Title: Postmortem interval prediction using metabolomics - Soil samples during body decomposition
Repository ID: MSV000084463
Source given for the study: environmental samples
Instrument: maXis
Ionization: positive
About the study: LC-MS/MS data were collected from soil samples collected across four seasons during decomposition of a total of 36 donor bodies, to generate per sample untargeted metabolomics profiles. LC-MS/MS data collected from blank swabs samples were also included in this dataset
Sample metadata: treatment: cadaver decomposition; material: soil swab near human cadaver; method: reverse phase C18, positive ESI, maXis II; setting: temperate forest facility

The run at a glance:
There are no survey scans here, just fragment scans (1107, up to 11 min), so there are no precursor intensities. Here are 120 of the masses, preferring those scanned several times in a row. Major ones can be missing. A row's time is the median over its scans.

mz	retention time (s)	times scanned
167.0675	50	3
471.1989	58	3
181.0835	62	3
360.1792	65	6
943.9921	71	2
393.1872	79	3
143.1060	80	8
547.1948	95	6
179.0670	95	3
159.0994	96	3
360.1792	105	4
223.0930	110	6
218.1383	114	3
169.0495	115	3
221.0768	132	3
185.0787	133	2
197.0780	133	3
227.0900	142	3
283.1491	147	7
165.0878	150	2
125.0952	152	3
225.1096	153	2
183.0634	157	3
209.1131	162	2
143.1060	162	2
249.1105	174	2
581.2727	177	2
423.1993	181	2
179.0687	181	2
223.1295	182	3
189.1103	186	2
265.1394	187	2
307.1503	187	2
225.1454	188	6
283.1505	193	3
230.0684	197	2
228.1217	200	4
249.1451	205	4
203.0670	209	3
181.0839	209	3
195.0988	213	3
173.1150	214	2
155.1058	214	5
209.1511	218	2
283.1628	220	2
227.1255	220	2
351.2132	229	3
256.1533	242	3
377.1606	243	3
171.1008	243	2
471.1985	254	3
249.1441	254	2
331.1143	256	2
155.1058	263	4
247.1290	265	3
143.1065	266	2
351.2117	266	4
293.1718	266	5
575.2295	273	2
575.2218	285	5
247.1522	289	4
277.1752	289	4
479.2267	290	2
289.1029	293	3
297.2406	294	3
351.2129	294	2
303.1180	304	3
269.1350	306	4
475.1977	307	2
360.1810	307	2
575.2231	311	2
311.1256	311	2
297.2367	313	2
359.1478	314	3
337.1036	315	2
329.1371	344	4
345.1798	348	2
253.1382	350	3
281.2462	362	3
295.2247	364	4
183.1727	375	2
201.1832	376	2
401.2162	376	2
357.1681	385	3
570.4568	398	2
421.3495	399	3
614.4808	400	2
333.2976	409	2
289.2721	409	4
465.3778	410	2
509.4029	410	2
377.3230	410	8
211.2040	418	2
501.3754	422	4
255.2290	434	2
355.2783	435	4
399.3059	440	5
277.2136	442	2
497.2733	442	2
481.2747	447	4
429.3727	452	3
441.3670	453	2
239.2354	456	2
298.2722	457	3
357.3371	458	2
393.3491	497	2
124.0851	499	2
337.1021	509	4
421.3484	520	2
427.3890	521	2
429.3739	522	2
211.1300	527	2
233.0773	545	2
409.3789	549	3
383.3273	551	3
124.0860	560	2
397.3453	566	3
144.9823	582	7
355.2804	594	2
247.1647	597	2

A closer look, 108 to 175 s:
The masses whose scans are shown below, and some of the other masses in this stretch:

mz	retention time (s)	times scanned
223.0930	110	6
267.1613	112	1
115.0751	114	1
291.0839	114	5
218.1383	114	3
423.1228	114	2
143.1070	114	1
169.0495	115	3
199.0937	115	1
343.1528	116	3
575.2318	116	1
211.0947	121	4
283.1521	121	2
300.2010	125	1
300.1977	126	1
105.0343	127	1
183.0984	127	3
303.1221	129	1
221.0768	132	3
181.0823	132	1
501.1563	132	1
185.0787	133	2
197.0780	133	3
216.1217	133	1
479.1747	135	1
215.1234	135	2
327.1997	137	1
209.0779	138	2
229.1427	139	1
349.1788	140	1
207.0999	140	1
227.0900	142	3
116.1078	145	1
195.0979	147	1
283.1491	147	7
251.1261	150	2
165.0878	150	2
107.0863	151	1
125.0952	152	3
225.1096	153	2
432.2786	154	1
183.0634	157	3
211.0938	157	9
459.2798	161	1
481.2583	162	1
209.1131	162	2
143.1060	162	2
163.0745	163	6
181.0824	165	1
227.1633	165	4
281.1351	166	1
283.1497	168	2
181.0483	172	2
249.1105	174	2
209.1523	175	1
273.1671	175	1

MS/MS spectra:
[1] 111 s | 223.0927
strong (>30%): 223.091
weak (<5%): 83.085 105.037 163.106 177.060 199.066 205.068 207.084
Tentative composition C10H16NaO4+. This scan alone may not settle the call.

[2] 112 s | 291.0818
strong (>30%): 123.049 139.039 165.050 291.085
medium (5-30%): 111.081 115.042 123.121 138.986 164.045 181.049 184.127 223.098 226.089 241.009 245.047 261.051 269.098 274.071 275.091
Ion formula C15H15O6+; adduct and structure open. This scan alone may not settle the call.

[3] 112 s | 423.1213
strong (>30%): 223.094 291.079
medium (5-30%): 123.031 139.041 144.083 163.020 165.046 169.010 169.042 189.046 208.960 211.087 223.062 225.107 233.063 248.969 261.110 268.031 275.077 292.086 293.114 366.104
Losses from the precursor: C5H8O4 to 291.079. Candidate ion formulas, none certain: C19H23N2O7S+, score 0.14. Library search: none.

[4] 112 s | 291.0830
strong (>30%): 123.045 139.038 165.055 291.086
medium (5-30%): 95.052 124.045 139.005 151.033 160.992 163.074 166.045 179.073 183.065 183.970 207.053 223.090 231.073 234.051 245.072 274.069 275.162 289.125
C15H15O6+; most likely C15H14O6 as [M+H]+. No structure assigned. (p = 0.73). Class: Flavonoids.
Chance of each structure for C15H14O6 [M+H]+: epicatechin, Oc1cc(O)c2c(c1)OC(c1ccc(O)c(O)c1)C(O)C2, p=25%; none of these, p=75%
Peaks: 123.045: C7H7O2+ loss of C8H8O4; 139.038: C7H7O3+ loss of C8H8O3; 163.074: C10H11O2+ loss of C5H4O4; 165.055: C9H9O3+ loss of C6H6O3; 183.065: C9H11O4+ loss of C6H4O2; 291.086: precursor

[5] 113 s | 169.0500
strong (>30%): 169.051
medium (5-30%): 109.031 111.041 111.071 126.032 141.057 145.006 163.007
Tentative composition C8H9O4+.

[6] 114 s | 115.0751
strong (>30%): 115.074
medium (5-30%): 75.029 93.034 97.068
Tentative composition C6H11O2+. This scan alone may not settle the call.

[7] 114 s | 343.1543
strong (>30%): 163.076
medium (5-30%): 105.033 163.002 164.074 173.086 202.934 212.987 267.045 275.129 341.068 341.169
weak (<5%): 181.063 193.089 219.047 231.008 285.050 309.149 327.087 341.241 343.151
Tentatively Di(propylene glycol) dibenzoate, CC(COCC(C)OC(=O)c1ccccc1)OC(=O)c1ccccc1 (C20H22O5, [M+H]+). (p = 0.54). Class: Benzene and substituted derivatives. This scan alone may not settle the call.
Chance of each structure for C20H22O5 [M+H]+: Di(propylene glycol) dibenzoate, CC(COCC(C)OC(=O)c1ccccc1)OC(=O)c1ccccc1, p=54%; 2-(2-benzoyloxypropoxy)propyl benzoate, CC(COC(=O)c1ccccc1)OCC(C)OC(=O)c1ccccc1, p=18%; 3-(3-benzoyloxypropoxy)propyl benzoate, O=C(OCCCOCCCOC(=O)c1ccccc1)c1ccccc1, p=6%; 2-(1-benzoyloxypropan-2-yloxy)propyl benzoate, CC(COC(=O)c1ccccc1)OC(C)COC(=O)c1ccccc1, p=6%; none of these, p=16%
Peaks: 105.033: C7H5O+; 163.076: C10H11O2+ loss of C10H12O3; 275.129: C16H19O4+ loss of C4H4O; 343.151: precursor

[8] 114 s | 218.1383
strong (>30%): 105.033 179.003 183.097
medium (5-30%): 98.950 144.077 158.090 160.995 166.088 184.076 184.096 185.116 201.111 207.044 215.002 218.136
Ion formula C10H20NO4+; adduct and structure open. This scan alone may not settle the call. Much of the strong signal is not assigned to this ion.

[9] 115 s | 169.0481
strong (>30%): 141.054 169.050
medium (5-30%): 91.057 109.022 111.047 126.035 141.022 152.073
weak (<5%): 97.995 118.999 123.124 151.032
Ion formula C8H9O4+; adduct and structure open. This scan alone may not settle the call.

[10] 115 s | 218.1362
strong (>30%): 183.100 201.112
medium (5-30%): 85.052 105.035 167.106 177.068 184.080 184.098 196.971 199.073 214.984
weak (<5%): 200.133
Tentative composition C10H20NO4+. (p = 0.81).
Peaks: 105.035: C7H5O+; 183.100: C10H15O3+ loss of H2O + NH3; 184.098: C9H14NO3+; 201.112: C10H17O4+ loss of NH3

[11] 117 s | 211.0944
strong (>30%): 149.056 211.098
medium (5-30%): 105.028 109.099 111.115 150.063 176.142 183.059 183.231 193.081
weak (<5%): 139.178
Ion formula C11H15O4+; adduct and structure open. This scan alone may not settle the call. Much of the strong signal is not assigned to this ion.

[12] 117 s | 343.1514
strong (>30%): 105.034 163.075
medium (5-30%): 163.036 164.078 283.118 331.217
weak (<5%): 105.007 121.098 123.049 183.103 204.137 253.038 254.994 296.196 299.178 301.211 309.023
Likely Di(propylene glycol) dibenzoate, CC(COCC(C)OC(=O)c1ccccc1)OC(=O)c1ccccc1 or a close isomer (C20H22O5, [M+H]+). (p = 0.79). Class: Benzene and substituted derivatives. This scan alone may not settle the call.
Chance of each structure for C20H22O5 [M+H]+: Di(propylene glycol) dibenzoate, CC(COCC(C)OC(=O)c1ccccc1)OC(=O)c1ccccc1, p=39%; 2-(2-benzoyloxypropoxy)propyl benzoate, CC(COC(=O)c1ccccc1)OCC(C)OC(=O)c1ccccc1, p=9%; 3-(3-benzoyloxypropoxy)propyl benzoate, O=C(OCCCOCCCOC(=O)c1ccccc1)c1ccccc1, p=8%; 2-(1-benzoyloxypropan-2-yloxy)propyl benzoate, CC(COC(=O)c1ccccc1)OC(C)COC(=O)c1ccccc1, p=7%; none of these, p=37%
Peaks: 105.034: C7H5O+; 163.075: C10H11O2+ loss of C10H12O3

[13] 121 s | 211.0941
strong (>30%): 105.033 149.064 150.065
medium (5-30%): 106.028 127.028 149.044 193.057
Ion formula C11H15O4+; adduct and structure open. This scan alone may not settle the call. Much of the strong signal is not assigned to this ion.

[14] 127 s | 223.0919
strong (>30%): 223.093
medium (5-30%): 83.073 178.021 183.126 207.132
Tentative composition C10H16NaO4+. Another ion of the same compound would help confirm this.

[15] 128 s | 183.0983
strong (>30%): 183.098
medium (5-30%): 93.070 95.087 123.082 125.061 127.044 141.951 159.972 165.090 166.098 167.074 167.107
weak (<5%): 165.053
Losses from the precursor: H2O to 165.090. Small ions: 95.087 C7H11+. Formula: undetermined. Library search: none.

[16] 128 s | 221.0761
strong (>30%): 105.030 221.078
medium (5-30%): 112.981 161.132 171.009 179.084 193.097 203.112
Tentative composition C10H14NaO4+. Another ion of the same compound would help confirm this.

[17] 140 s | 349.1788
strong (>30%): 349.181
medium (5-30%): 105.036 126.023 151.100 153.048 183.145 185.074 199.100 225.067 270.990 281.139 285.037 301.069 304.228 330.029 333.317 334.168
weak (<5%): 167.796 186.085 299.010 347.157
Tentative composition C14H30NaO8+. Another ion of the same compound would help confirm this.

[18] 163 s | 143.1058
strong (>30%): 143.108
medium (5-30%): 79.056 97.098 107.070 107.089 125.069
C8H15O2+; most likely C8H14O2 as [M+H]+. No structure assigned.

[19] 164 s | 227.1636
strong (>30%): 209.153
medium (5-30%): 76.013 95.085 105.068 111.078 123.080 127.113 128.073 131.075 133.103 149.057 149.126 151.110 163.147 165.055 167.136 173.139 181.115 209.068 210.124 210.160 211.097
Losses from the precursor: H2O to 209.153, CH2O2 + H2O to 163.147. Small ions: 127.113 C8H15O+. Formula: undetermined. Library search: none.

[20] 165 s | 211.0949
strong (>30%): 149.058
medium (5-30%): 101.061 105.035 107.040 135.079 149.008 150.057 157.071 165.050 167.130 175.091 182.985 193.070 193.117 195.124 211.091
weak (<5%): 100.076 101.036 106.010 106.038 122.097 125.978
[M+H]+ of C11H14O4, probably 2-(2-Hydroxyethoxy)ethyl benzoate, O=C(OCCOCCO)c1ccccc1. (p = 0.76). Class: Benzene and substituted derivatives. This scan alone may not settle the call.
Chance of each structure for C11H14O4 [M+H]+: 2-(2-Hydroxyethoxy)ethyl benzoate, O=C(OCCOCCO)c1ccccc1, p=76%; none of these, p=24%
Peaks: 101.061: C5H9O2+ loss of C6H6O2; 105.035: C7H5O+ benzoyl; 135.079: C9H11O+ loss of C2H4O3; 149.058: C9H9O2+ loss of C2H6O2

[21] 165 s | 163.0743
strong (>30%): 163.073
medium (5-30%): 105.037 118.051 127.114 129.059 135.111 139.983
Ion formula C10H11O2+; adduct and structure open. This scan alone may not settle the call.

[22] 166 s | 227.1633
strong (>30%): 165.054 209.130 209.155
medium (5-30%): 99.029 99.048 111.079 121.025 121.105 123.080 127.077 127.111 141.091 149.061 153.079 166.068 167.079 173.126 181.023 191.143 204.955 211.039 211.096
Tentative composition C13H23O3+. Much of the strong signal is not assigned to this ion.

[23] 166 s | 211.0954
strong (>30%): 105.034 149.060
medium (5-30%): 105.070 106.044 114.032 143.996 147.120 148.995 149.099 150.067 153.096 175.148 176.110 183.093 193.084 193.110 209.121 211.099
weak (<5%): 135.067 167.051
Tentatively 2-(2-Hydroxyethoxy)ethyl benzoate, O=C(OCCOCCO)c1ccccc1 (C11H14O4, [M+H]+). (p = 0.60).
Chance of each structure for C11H14O4 [M+H]+: 2-(2-Hydroxyethoxy)ethyl benzoate, O=C(OCCOCCO)c1ccccc1, p=60%; 2-(methoxymethoxy)ethyl benzoate, COCOCCOC(=O)c1ccccc1, p=10%; none of these, p=30%
Peaks: 105.034: C7H5O+ loss of C4H10O3; 105.070: C8H9+ loss of C3H6O4; 149.060: C9H9O2+ loss of C2H6O2; 193.084: C11H13O3+ loss of H2O

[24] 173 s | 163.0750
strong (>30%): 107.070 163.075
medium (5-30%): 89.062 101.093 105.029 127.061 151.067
Tentative composition C10H11O2+. This scan alone may not settle the call.

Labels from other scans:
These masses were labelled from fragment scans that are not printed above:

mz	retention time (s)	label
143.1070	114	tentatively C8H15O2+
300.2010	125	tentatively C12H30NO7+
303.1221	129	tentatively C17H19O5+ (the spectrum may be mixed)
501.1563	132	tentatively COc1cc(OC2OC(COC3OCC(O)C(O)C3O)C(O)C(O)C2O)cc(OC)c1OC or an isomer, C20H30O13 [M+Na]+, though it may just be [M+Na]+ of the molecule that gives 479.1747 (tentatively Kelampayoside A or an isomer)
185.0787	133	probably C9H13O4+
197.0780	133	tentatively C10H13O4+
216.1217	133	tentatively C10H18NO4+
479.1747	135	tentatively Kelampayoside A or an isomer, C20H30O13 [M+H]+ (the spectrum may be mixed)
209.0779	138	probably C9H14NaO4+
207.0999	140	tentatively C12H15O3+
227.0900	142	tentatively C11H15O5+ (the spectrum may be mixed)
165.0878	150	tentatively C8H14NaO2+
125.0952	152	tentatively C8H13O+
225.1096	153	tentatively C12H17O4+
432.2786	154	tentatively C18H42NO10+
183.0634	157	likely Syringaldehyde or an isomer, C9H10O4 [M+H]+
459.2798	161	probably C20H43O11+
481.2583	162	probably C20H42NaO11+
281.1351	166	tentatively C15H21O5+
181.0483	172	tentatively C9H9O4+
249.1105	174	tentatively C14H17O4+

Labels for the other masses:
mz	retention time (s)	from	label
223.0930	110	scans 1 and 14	tentatively C10H16NaO4+
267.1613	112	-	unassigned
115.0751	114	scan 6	tentatively C6H11O2+
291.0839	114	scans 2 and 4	probably C15H14O6 [M+H]+
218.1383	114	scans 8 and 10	probably C10H20NO4+ (the spectrum may be mixed)
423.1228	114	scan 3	unassigned
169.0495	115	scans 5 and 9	tentatively C8H9O4+
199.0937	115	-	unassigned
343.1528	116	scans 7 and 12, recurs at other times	likely Di(propylene glycol) dibenzoate or an isomer, C20H22O5 [M+H]+, usually a lab contaminant (perhaps background, or a peak's tail)
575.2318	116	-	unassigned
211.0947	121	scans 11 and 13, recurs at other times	probably C11H15O4+ (the spectrum may be mixed) (perhaps background, or a peak's tail)
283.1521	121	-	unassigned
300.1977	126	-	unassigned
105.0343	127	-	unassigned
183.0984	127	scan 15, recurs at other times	unassigned (perhaps background, or a peak's tail)
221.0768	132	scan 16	tentatively C10H14NaO4+
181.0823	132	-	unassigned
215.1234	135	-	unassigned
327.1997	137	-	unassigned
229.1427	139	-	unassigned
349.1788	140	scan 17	tentatively C14H30NaO8+
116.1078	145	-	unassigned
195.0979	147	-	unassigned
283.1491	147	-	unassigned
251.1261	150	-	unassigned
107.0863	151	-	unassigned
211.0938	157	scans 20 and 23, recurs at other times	likely 2-(2-Hydroxyethoxy)ethyl benzoate, C11H14O4 [M+H]+, usually a lab contaminant (perhaps background, or a peak's tail)
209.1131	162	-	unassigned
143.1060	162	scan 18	probably C8H14O2 [M+H]+
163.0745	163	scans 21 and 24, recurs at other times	probably C10H11O2+ (perhaps background, or a peak's tail)
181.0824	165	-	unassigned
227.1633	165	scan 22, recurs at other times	tentatively C13H23O3+ (the spectrum may be mixed) (perhaps background, or a peak's tail)
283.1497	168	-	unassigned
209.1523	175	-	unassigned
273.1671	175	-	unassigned